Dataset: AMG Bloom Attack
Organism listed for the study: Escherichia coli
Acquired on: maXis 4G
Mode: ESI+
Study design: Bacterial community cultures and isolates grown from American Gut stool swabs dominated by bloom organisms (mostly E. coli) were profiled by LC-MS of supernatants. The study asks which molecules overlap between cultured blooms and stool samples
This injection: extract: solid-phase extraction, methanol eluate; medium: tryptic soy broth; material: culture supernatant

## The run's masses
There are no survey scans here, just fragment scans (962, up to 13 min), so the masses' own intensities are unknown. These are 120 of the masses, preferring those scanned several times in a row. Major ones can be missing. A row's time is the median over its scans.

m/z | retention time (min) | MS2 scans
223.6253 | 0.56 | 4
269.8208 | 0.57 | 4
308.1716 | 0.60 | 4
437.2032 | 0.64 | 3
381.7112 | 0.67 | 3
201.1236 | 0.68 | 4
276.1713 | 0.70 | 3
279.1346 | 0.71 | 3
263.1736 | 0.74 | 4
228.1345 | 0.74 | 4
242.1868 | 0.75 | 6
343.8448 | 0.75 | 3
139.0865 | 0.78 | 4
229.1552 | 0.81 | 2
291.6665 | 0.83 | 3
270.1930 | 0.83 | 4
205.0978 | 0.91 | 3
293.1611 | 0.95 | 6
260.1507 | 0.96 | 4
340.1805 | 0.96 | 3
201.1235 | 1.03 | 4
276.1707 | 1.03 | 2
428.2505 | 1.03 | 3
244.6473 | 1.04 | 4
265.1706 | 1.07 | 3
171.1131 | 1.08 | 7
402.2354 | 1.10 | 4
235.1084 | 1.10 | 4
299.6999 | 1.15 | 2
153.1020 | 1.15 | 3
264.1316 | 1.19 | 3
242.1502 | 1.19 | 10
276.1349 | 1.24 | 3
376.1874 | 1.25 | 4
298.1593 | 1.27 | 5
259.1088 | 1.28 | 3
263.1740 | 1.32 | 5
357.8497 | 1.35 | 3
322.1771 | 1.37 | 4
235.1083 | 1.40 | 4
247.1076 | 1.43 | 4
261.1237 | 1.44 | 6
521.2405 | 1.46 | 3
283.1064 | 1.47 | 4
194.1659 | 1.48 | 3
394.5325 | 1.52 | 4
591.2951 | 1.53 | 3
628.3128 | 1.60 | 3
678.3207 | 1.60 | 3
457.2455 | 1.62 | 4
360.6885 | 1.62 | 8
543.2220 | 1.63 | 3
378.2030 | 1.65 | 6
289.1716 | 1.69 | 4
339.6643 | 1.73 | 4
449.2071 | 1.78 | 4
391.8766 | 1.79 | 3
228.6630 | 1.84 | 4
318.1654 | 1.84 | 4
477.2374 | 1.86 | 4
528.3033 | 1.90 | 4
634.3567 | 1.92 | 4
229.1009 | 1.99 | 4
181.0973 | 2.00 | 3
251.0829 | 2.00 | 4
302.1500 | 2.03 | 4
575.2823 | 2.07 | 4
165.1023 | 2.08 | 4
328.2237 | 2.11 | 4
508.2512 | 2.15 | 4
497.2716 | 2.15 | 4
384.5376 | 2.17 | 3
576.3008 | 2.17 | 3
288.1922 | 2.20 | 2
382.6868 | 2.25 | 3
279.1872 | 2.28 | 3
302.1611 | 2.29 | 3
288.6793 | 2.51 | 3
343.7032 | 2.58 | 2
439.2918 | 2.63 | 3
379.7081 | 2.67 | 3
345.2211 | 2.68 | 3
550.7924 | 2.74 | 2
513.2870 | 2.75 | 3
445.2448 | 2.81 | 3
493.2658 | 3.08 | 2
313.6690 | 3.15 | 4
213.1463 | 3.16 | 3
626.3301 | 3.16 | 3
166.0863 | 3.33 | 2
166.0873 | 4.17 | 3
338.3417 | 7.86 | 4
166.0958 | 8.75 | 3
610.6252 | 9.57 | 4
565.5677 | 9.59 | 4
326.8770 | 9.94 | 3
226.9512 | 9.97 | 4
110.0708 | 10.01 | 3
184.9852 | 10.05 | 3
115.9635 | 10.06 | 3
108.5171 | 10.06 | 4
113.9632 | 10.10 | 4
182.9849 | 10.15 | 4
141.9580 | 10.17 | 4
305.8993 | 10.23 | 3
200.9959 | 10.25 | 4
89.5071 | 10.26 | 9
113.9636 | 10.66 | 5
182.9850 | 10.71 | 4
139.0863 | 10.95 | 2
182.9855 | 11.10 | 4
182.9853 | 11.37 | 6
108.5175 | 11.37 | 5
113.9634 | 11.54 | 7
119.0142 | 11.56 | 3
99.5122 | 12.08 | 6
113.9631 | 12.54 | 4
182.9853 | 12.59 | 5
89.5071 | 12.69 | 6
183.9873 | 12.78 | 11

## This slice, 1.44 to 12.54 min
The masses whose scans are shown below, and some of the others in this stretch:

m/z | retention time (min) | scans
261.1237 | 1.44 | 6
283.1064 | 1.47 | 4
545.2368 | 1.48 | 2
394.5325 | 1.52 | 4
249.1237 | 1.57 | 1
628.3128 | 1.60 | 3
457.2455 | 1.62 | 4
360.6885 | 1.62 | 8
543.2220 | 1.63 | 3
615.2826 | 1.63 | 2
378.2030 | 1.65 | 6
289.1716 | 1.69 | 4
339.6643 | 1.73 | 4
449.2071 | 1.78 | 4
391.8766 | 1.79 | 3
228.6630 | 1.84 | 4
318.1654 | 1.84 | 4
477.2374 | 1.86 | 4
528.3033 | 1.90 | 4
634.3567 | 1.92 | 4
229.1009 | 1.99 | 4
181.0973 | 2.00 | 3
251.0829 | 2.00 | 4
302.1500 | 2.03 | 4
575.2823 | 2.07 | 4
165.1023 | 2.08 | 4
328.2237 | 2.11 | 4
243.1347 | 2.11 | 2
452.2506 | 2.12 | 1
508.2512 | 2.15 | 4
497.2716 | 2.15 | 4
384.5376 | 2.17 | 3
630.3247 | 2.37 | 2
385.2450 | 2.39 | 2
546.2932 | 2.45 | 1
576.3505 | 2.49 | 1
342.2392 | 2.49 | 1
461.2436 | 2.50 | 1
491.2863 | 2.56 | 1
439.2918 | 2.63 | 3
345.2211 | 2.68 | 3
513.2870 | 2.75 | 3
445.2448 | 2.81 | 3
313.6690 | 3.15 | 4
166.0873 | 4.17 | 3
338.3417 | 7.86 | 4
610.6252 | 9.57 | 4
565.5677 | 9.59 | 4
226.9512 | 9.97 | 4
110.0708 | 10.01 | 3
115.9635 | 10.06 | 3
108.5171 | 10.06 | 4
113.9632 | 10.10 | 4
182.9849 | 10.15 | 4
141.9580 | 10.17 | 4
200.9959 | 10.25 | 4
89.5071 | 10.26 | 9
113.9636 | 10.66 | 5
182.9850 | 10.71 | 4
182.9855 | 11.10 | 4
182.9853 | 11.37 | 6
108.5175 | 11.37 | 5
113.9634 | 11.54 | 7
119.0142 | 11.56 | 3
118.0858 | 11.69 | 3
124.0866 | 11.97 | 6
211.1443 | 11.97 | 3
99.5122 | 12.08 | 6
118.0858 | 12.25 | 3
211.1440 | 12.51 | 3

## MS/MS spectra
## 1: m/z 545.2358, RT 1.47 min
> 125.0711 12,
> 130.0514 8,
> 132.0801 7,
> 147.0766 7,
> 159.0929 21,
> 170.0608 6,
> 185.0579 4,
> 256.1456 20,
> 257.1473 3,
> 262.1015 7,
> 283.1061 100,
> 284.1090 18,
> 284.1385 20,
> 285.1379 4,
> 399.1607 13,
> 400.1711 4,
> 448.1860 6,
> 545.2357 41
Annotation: Likely formula C25H32N6O8 ([M+H]+, ion C25H33N6O8+).
Possible structures for C25H32N6O8 [M+H]+ (probability):
- NC(=O)CCC(NC(=O)C(CC(=O)O)NC(=O)C(Cc1c[nH]c2ccccc12)NC(=O)C1CCCN1)C(=O)O (in silico) 21%
- other 79%
Peak assignments:
- 125.0711: C6H9N2O+
- 132.0801: C9H10N+
- 147.0766: C5H11N2O3+
- 159.0929: C10H11N2+
- 170.0608: C11H8NO+
- 256.1456: C15H18N3O+
- 262.1015: C9H16N3O6+
- 283.1061: C16H15N2O3+
- 284.1385: C16H18N3O2+
- 399.1607: C15H23N6O7+ (loss of C10H10O)
- 545.2357: precursor

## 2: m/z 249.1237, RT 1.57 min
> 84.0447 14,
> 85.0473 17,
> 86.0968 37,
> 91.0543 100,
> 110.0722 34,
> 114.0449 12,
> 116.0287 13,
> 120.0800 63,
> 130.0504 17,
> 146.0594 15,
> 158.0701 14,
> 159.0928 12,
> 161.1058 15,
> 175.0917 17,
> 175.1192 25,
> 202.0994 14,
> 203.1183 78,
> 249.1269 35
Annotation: Likely formula C13H16N2O3 ([M+H]+, ion C13H17N2O3+).
Peak assignments:
- 84.0447: C4H6NO+ (loss of C9H11NO2)
- 86.0968: C5H12N+ (loss of C8H5NO3)
- 91.0543: C7H7+ (loss of C6H10N2O3)
- 120.0800: C8H10N+ (loss of C5H7NO3)
- 130.0504: C5H8NO3+ (loss of C8H9N)
- 146.0594: C9H8NO+ (loss of C4H9NO2)
- 159.0928: C10H11N2+ (loss of C3H6O3)
- 161.1058: C10H13N2+ (loss of C3H4O3)
- 203.1183: C12H15N2O+ (loss of CH2O2)

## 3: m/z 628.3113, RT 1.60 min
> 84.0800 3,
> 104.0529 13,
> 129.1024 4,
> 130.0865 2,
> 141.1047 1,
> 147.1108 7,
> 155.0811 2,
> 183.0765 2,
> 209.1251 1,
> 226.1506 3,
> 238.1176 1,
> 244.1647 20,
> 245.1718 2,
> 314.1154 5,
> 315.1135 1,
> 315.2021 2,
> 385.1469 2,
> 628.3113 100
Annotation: Likely formula C27H45N7O8S ([M+H]+, ion C27H46N7O8S+).
Possible structures for C27H45N7O8S [M+H]+ (probability):
- CSCCC(NC(=O)C(C)NC(=O)C1CCC(=O)N1)C(=O)NC(C)C(=O)N1CCCC1C(=O)NC(CCCCN)C(=O)O (in silico) 20%
- other 80%
Peak assignments:
- 84.0800: C5H10N+
- 104.0529: C4H10NS+
- 129.1024: C6H13N2O+
- 130.0865: C6H12NO2+
- 155.0811: C7H11N2O2+
- 183.0765: C8H11N2O3+
- 209.1251: C6H17N4O4+
- 226.1506: C6H20N5O4+
- 238.1176: C11H16N3O3+
- 244.1647: C11H22N3O3+
- 315.2021: C14H27N4O4+
- 628.3113: precursor

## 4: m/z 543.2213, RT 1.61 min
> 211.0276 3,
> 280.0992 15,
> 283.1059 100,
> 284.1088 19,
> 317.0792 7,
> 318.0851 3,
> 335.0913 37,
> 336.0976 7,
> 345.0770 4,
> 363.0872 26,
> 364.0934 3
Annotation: Composition C28H32N4NaO6+; not identified further. Class: Carboxylic acids and derivatives.
Peak assignments:
- 363.0872: C21H15O6+ (loss of C7H17N4Na)

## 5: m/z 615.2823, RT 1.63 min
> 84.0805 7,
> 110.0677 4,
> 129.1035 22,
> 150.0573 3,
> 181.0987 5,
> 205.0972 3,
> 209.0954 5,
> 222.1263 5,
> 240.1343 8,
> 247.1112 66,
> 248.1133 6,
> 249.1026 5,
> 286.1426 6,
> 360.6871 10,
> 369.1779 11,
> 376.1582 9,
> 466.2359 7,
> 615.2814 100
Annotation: Likely formula C26H42N6O9S ([M+H]+, ion C26H43N6O9S+). Class: Polypeptides.
Possible structures for C26H42N6O9S [M+H]+ (probability):
- CSCCC(NC(=O)C1CCCN1C(=O)C(CCC(=O)O)NC(=O)C(CCCCN)NC(=O)C1CCC(=O)N1)C(=O)O (in silico) 23%
- other 77%
Peak assignments:
- 84.0805: C5H10N+
- 129.1035: C6H13N2O+
- 150.0573: C5H12NO2S+
- 205.0972: C11H13N2O2+
- 240.1343: C11H18N3O3+
- 615.2814: precursor

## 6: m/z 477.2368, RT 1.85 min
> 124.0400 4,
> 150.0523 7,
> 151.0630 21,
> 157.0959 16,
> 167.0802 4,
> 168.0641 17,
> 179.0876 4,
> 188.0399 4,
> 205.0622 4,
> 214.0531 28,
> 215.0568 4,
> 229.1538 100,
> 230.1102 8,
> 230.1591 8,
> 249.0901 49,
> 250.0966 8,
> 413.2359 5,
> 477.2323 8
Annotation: Likely formula C20H36N4O7S ([M+H]+, ion C20H37N4O7S+). Class: Polypeptides.
Possible structures for C20H36N4O7S [M+H]+ (probability):
- CCC(C)C(NC(=O)C1CCCN1C(=O)C(CCS(C)=O)NC(=O)C(N)C(C)O)C(=O)O (in silico) 8%
- CC(C)CC(NC(=O)C1CCCN1C(=O)C(CCS(C)=O)NC(=O)C(N)C(C)O)C(=O)O (in silico) 3%
- other 89%
Peak assignments:
- 157.0959: C7H13N2O2+
- 168.0641: C8H10NO3+
- 214.0531: C9H12NO3S+
- 229.1538: C11H21N2O3+
- 250.0966: C15H12N3O+
- 413.2359: C19H33N4O6+ (loss of CH4OS)
- 477.2323: precursor

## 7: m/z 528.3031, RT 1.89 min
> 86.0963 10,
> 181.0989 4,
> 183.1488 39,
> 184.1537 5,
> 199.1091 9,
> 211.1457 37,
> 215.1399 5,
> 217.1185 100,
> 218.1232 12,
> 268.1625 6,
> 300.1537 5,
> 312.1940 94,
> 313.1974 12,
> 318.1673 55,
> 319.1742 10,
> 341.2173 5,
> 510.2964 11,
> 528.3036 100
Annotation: Likely formula C24H41N5O8 ([M+H]+, ion C24H42N5O8+). Class: Polypeptides.
Possible structures for C24H41N5O8 [M+H]+ (probability):
- CC(C)CC(NC(=O)C1CCCN1)C(=O)NC(C(=O)N1CCCC1C(=O)NC(C(=O)O)C(C)O)C(C)O (in silico) 13%
- CCC(C)C(NC(=O)C1CCCN1)C(=O)NC(C(=O)N1CCCC1C(=O)NC(C(=O)O)C(C)O)C(C)O (in silico) 5%
- other 82%
Peak assignments:
- 86.0963: C5H12N+
- 181.0989: C14H13+
- 183.1488: C10H19N2O+
- 199.1091: C9H15N2O3+
- 215.1399: C10H19N2O3+
- 217.1185: C9H17N2O4+
- 312.1940: C15H26N3O4+
- 510.2964: C24H40N5O7+ (loss of H2O)
- 528.3036: precursor

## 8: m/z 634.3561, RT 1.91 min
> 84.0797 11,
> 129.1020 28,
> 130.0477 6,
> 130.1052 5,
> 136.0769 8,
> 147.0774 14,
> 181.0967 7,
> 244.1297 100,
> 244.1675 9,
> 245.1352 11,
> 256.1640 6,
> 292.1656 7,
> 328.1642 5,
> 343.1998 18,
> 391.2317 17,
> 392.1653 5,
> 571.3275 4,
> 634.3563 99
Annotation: Likely formula C30H47N7O8 ([M+H]+, ion C30H48N7O8+). Class: Carboxylic acids and derivatives.
Possible structures for C30H47N7O8 [M+H]+ (probability):
- CC(C)C(NC(=O)C(CCCCN)NC(=O)C(N)Cc1ccc(O)cc1)C(=O)N1CCCC1C(=O)NC(CCC(N)=O)C(=O)O (in silico) 21%
- CC(C)C(NC(=O)C(Cc1ccc(O)cc1)NC(=O)C(N)CCCCN)C(=O)N1CCCC1C(=O)NC(CCC(N)=O)C(=O)O (in silico) 4%
- other 75%
Peak assignments:
- 84.0797: C5H10N+
- 129.1020: C6H13N2O+
- 136.0769: C8H10NO+
- 147.0774: C5H11N2O3+
- 181.0967: C9H13N2O2+
- 256.1640: C12H22N3O3+
- 292.1656: C15H22N3O3+
- 328.1642: C18H22N3O3+
- 571.3275: C29H43N6O6+ (loss of CH5NO2)
- 634.3563: precursor

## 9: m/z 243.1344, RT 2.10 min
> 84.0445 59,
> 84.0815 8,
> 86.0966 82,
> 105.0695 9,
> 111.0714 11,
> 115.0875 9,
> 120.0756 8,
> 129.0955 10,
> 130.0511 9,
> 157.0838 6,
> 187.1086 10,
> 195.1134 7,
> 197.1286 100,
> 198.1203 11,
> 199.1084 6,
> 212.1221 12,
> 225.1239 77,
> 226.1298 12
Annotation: Likely formula C11H18N2O4 ([M+H]+, ion C11H19N2O4+). Class: Carboxylic acids and derivatives.
Possible structures for C11H18N2O4 [M+H]+ (probability):
- CC(C)CC1NC(=O)C(CCC(=O)O)NC1=O 38%
- Pyroglutamylleucine, CC(C)CC(NC(=O)C1CCC(=O)N1)C(=O)O 6%
- 3-(5-butan-2-yl-3,6-dioxopiperazin-2-yl)propanoic acid, CCC(C)C1NC(=O)C(CCC(=O)O)NC1=O 6%
- other 50%
Peak assignments:
- 84.0445: C4H6NO+ (loss of C7H13NO3)
- 84.0815: C5H10N+ (loss of C6H9NO4)
- 86.0966: C5H12N+ (loss of C6H7NO4)
- 105.0695: C8H9+ (loss of C3H10N2O4)
- 115.0875: C5H11N2O+ (loss of C6H8O3)
- 130.0511: C5H8NO3+ (loss of C6H11NO)
- 187.1086: C8H15N2O3+ (loss of C3H4O)
- 195.1134: C10H15N2O2+ (loss of CH4O2)
- 197.1286: C10H17N2O2+ (loss of CH2O2)
- 199.1084: C9H15N2O3+ (loss of C2H4O)
- 225.1239: C11H17N2O3+ (loss of H2O)

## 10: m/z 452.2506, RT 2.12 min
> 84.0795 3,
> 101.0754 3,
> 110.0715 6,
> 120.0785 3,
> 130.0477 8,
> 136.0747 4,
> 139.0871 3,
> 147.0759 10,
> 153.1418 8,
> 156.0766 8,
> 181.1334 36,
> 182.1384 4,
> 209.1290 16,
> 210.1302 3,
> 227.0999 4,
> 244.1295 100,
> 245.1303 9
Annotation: Composition C21H34N5O6+; not identified further.
Peak assignments:
- 110.0715: C5H8N3+
- 147.0759: C5H11N2O3+
- 156.0766: C6H10N3O2+
- 181.1334: C10H17N2O+
- 209.1290: C11H17N2O2+
- 244.1295: C10H18N3O4+

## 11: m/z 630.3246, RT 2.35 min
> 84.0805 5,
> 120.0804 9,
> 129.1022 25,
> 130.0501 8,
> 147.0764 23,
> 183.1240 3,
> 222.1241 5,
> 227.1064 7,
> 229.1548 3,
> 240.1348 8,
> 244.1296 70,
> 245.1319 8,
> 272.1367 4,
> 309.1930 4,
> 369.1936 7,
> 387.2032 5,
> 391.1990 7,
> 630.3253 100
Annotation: Likely formula C30H43N7O8 ([M+H]+, ion C30H44N7O8+).
Possible structures for C30H43N7O8 [M+H]+ (probability):
- NCCCCC(NC(=O)C1CCC(=O)N1)C(=O)NC(Cc1ccccc1)C(=O)N1CCCC1C(=O)NC(CCC(N)=O)C(=O)O (in silico) 23%
- other 77%
Peak assignments:
- 84.0805: C5H10N+
- 120.0804: C8H10N+
- 129.1022: C6H13N2O+
- 130.0501: C5H8NO3+
- 147.0764: C5H11N2O3+
- 183.1240: C8H15N4O+
- 222.1241: C11H16N3O2+
- 227.1064: C15H15O2+
- 229.1548: C11H21N2O3+
- 240.1348: C11H18N3O3+
- 630.3253: precursor

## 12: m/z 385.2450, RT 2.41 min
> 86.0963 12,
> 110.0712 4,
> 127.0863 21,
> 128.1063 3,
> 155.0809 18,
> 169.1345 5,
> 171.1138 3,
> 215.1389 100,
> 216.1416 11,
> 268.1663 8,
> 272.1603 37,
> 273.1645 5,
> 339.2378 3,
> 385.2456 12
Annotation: Likely formula C18H32N4O5 ([M+H]+, ion C18H33N4O5+).
Possible structures for C18H32N4O5 [M+H]+ (probability):
- CCC(C)C(N)C(=O)NCC(=O)N1CCCC1C(=O)NC(C(=O)O)C(C)C (in silico) 11%
- CC(C)CC(N)C(=O)NCC(=O)N1CCCC1C(=O)NC(C(=O)O)C(C)C (in silico) 11%
- other 78%
Peak assignments:
- 86.0963: C5H12N+
- 110.0712: C5H8N3+
- 127.0863: C6H11N2O+
- 155.0809: C7H11N2O2+
- 169.1345: C9H17N2O+
- 215.1389: C10H19N2O3+ (loss of C8H14N2O2)
- 268.1663: C13H22N3O3+ (loss of C5H11NO2)
- 272.1603: C12H22N3O4+ (loss of C6H11NO)
- 385.2456: precursor

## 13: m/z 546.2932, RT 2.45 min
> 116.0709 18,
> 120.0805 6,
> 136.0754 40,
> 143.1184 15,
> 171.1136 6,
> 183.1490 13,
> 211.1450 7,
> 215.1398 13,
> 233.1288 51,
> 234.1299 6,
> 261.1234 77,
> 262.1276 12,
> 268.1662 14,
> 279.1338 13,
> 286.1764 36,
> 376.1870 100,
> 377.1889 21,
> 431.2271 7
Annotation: Likely formula C27H39N5O7 ([M+H]+, ion C27H40N5O7+). Class: Polypeptides.
Possible structures for C27H39N5O7 [M+H]+ (probability):
- CC(N)C(=O)NC(C(=O)N1CCCC1C(=O)NC(Cc1ccc(O)cc1)C(=O)N1CCCC1C(=O)O)C(C)C 9%
- CCC(C)C(NC(=O)CN)C(=O)N1CCCC1C(=O)NC(Cc1ccc(O)cc1)C(=O)N1CCCC1C(=O)O (in silico) 3%
- other 88%
Peak assignments:
- 116.0709: C5H10NO2+
- 120.0805: C8H10N+
- 136.0754: C8H10NO+
- 143.1184: C7H15N2O+
- 171.1136: C8H15N2O2+
- 183.1490: C10H19N2O+
- 211.1450: C11H19N2O2+
- 215.1398: C10H19N2O3+
- 233.1288: C13H17N2O2+
- 261.1234: C14H17N2O3+
- 279.1338: C14H19N2O4+
- 431.2271: C22H31N4O5+ (loss of C5H9NO2)

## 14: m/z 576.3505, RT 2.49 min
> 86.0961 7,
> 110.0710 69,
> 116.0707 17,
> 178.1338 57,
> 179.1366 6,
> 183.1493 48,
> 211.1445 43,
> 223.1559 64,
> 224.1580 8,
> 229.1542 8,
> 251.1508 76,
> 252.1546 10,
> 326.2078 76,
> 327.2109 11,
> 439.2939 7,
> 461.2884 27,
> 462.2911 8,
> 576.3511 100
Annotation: Likely formula C28H45N7O6 ([M+H]+, ion C28H46N7O6+). Class: Polypeptides.
Possible structures for C28H45N7O6 [M+H]+ (probability):
- CC(C)CC(NC(=O)C1CCCN1C(=O)C(CC(C)C)NC(=O)C(N)Cc1cnc[nH]1)C(=O)N1CCCC1C(=O)O 13%
- CCC(C)C(NC(=O)C1CCCN1C(=O)C(NC(=O)C(N)Cc1cnc[nH]1)C(C)CC)C(=O)N1CCCC1C(=O)O (in silico) 4%
- CCC(C)C(NC(=O)C(N)Cc1cnc[nH]1)C(=O)N1CCCC1C(=O)NC(CC(C)C)C(=O)N1CCCC1C(=O)O (in silico) 3%
- other 80%
Peak assignments:
- 86.0961: C5H12N+
- 110.0710: C5H8N3+
- 116.0707: C5H10NO2+
- 178.1338: C10H16N3+
- 183.1493: C10H19N2O+
- 211.1445: C11H19N2O2+
- 223.1559: C11H19N4O+
- 229.1542: C11H21N2O3+
- 576.3511: precursor

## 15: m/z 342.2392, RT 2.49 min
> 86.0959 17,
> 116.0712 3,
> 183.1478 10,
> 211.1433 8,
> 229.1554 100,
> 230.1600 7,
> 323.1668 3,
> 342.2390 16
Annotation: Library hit: diprotin A; C17H31N3O4; [M+H]+; CCC(C)C(N)C(=O)N1CCCC1C(=O)NC(C(=O)O)C(C)CC. No standard was run, so an isomer is possible. Belongs to Carboxylic acids and derivatives.
Peak assignments:
- 86.0959: C5H12N+
- 183.1478: C10H19N2O+ (loss of C7H13NO3)
- 211.1433: C11H19N2O2+ (loss of C6H13NO2)
- 229.1554: C11H21N2O3+ (loss of C6H11NO)
- 342.2390: precursor

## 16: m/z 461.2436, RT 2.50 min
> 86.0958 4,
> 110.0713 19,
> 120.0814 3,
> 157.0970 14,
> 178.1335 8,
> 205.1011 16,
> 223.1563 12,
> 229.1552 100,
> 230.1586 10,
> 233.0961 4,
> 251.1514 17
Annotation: Composition C20H37N4O6S+; not identified further.
Peak assignments:
- 86.0958: C5H12N+
- 110.0713: C5H8N3+
- 157.0970: C7H13N2O2+
- 178.1335: C10H16N3+
- 229.1552: C11H21N2O3+

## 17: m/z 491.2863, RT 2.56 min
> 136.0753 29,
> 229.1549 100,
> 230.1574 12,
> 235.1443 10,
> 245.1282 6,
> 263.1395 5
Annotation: Composition C25H39N4O6+; not identified further.
Peak assignments:
- 136.0753: C8H10NO+
- 229.1549: C11H21N2O3+
- 235.1443: C13H19N2O2+
- 245.1282: C14H17N2O2+
- 263.1395: C14H19N2O3+

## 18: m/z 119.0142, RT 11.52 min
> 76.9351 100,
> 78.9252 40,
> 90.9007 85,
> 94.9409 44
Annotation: Reads as inorganic or metal-containing ion.

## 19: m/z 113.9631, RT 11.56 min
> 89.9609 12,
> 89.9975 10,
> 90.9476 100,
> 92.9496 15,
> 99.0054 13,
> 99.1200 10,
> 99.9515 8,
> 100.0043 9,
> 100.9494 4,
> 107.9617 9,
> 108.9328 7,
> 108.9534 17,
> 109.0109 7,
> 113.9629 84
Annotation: Probably not a sample metabolite as such: iron adduct ion, FeC2H4NO+. This scan alone may not settle the call.

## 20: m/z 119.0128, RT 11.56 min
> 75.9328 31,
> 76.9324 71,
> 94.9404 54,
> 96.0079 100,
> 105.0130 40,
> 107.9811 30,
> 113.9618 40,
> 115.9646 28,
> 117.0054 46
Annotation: Reads as inorganic or metal-containing ion. This scan alone may not settle the call.

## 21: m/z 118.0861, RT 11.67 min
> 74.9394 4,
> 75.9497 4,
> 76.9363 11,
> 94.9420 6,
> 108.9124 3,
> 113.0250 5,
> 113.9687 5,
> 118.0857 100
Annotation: Composition C5H12NO2+; not identified further. This scan alone may not settle the call.

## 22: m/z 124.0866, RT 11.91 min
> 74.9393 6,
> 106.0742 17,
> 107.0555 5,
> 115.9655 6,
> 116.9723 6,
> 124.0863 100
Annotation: Composition C6H10N3+; not identified further. This scan alone may not settle the call.

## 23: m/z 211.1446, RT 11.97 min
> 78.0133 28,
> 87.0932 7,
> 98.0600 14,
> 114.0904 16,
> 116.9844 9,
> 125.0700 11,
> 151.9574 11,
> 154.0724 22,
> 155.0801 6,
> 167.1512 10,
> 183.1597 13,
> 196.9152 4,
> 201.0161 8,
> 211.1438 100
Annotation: Composition C11H19N2O2+; not identified further. This scan alone may not settle the call.

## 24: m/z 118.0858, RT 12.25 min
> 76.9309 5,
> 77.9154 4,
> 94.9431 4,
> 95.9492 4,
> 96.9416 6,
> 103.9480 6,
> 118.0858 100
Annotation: Ion formula probably C5H12NO2+.

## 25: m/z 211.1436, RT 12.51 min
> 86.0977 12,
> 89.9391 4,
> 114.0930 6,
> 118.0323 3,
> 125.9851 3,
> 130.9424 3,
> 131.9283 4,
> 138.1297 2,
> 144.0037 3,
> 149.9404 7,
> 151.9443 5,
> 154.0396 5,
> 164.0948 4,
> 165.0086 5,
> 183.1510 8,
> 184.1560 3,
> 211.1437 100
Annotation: Composition C11H19N2O2+; not identified further. This scan alone may not settle the call.

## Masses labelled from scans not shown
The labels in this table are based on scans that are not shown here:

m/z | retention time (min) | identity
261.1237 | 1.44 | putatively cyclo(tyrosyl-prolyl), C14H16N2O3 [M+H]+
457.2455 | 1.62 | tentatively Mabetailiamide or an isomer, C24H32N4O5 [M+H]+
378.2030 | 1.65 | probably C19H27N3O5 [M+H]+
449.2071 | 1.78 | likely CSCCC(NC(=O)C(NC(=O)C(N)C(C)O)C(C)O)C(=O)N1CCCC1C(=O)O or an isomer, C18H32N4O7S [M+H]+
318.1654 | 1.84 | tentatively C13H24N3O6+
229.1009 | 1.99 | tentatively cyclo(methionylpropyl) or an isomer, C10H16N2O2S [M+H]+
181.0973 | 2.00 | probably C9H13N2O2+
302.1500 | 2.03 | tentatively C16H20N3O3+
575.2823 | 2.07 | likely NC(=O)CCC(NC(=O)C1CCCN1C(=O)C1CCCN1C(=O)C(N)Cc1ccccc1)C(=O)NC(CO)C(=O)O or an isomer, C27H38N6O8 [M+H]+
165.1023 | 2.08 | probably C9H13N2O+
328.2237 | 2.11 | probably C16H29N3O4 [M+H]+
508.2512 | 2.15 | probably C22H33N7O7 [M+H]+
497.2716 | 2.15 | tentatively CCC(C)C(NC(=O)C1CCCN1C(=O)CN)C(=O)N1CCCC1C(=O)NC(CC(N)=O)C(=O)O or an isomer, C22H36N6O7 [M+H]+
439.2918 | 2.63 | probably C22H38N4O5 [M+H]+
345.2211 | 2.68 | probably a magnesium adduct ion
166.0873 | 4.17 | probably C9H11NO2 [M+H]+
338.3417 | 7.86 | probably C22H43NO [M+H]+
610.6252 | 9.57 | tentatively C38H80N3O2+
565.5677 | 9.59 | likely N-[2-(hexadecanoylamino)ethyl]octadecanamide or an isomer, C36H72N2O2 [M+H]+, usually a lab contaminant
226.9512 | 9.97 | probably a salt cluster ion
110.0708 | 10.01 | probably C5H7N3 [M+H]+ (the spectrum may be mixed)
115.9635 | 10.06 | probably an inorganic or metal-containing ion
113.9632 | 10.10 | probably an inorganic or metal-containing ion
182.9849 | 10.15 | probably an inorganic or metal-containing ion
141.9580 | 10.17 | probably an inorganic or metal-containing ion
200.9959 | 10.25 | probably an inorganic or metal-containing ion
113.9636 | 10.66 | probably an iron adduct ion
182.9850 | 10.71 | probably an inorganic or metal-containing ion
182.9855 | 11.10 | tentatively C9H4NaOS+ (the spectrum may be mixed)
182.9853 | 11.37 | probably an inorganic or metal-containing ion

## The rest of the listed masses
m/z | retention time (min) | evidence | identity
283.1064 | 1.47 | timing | probably [M+Na]+ of the molecule that gives 261.1237 (putatively cyclo(tyrosyl-prolyl))
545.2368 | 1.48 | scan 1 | probably C25H32N6O8 [M+H]+
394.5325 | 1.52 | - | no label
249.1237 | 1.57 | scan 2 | probably C13H16N2O3 [M+H]+
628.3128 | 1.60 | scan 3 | probably C27H45N7O8S [M+H]+
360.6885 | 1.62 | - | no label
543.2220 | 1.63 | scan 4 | C28H32N4NaO6+
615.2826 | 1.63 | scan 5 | probably C26H42N6O9S [M+H]+
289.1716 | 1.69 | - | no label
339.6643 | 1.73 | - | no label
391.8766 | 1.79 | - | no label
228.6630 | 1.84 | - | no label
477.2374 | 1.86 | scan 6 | probably C20H36N4O7S [M+H]+
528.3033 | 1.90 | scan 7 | probably C24H41N5O8 [M+H]+
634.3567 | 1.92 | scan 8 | probably C30H47N7O8 [M+H]+
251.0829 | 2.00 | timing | probably [M+Na]+ of the molecule that gives 229.1009 (tentatively cyclo(methionylpropyl) or an isomer)
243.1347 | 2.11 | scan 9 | probably C11H18N2O4 [M+H]+
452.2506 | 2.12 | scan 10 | C21H34N5O6+
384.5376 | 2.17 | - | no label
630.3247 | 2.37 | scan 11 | probably C30H43N7O8 [M+H]+
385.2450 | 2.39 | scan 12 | probably C18H32N4O5 [M+H]+
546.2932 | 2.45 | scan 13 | probably C27H39N5O7 [M+H]+
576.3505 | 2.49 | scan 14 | probably C28H45N7O6 [M+H]+
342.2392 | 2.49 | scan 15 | putatively diprotin A or an isomer, C17H31N3O4 [M+H]+
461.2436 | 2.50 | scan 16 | C20H37N4O6S+
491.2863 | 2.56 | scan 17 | C25H39N4O6+
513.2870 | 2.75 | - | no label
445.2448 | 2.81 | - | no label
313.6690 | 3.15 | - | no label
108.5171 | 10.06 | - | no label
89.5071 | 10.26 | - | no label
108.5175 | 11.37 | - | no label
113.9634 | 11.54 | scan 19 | probably an iron adduct ion
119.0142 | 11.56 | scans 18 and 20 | probably an inorganic or metal-containing ion
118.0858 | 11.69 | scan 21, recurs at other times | probably C5H12NO2+ (perhaps background, or a peak's tail)
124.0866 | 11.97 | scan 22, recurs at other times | probably C6H10N3+ (perhaps background, or a peak's tail)
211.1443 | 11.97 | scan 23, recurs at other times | probably C11H19N2O2+ (perhaps background, or a peak's tail)
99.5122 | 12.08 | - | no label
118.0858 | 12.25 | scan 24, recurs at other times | tentatively C5H12NO2+ (perhaps background, or a peak's tail)
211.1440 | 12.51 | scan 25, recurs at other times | probably C11H19N2O2+ (perhaps background, or a peak's tail)

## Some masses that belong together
- At 1.44 min, 2 masses probably come from one molecule, putatively cyclo(tyrosyl-prolyl) (C14H16N2O3): 261.1237 [M+H]+ and 283.1064 [M+Na]+.
- At 1.99 min, 2 masses probably come from one molecule, tentatively cyclo(methionylpropyl) or an isomer (C10H16N2O2S): 229.1009 [M+H]+ and 251.0829 [M+Na]+.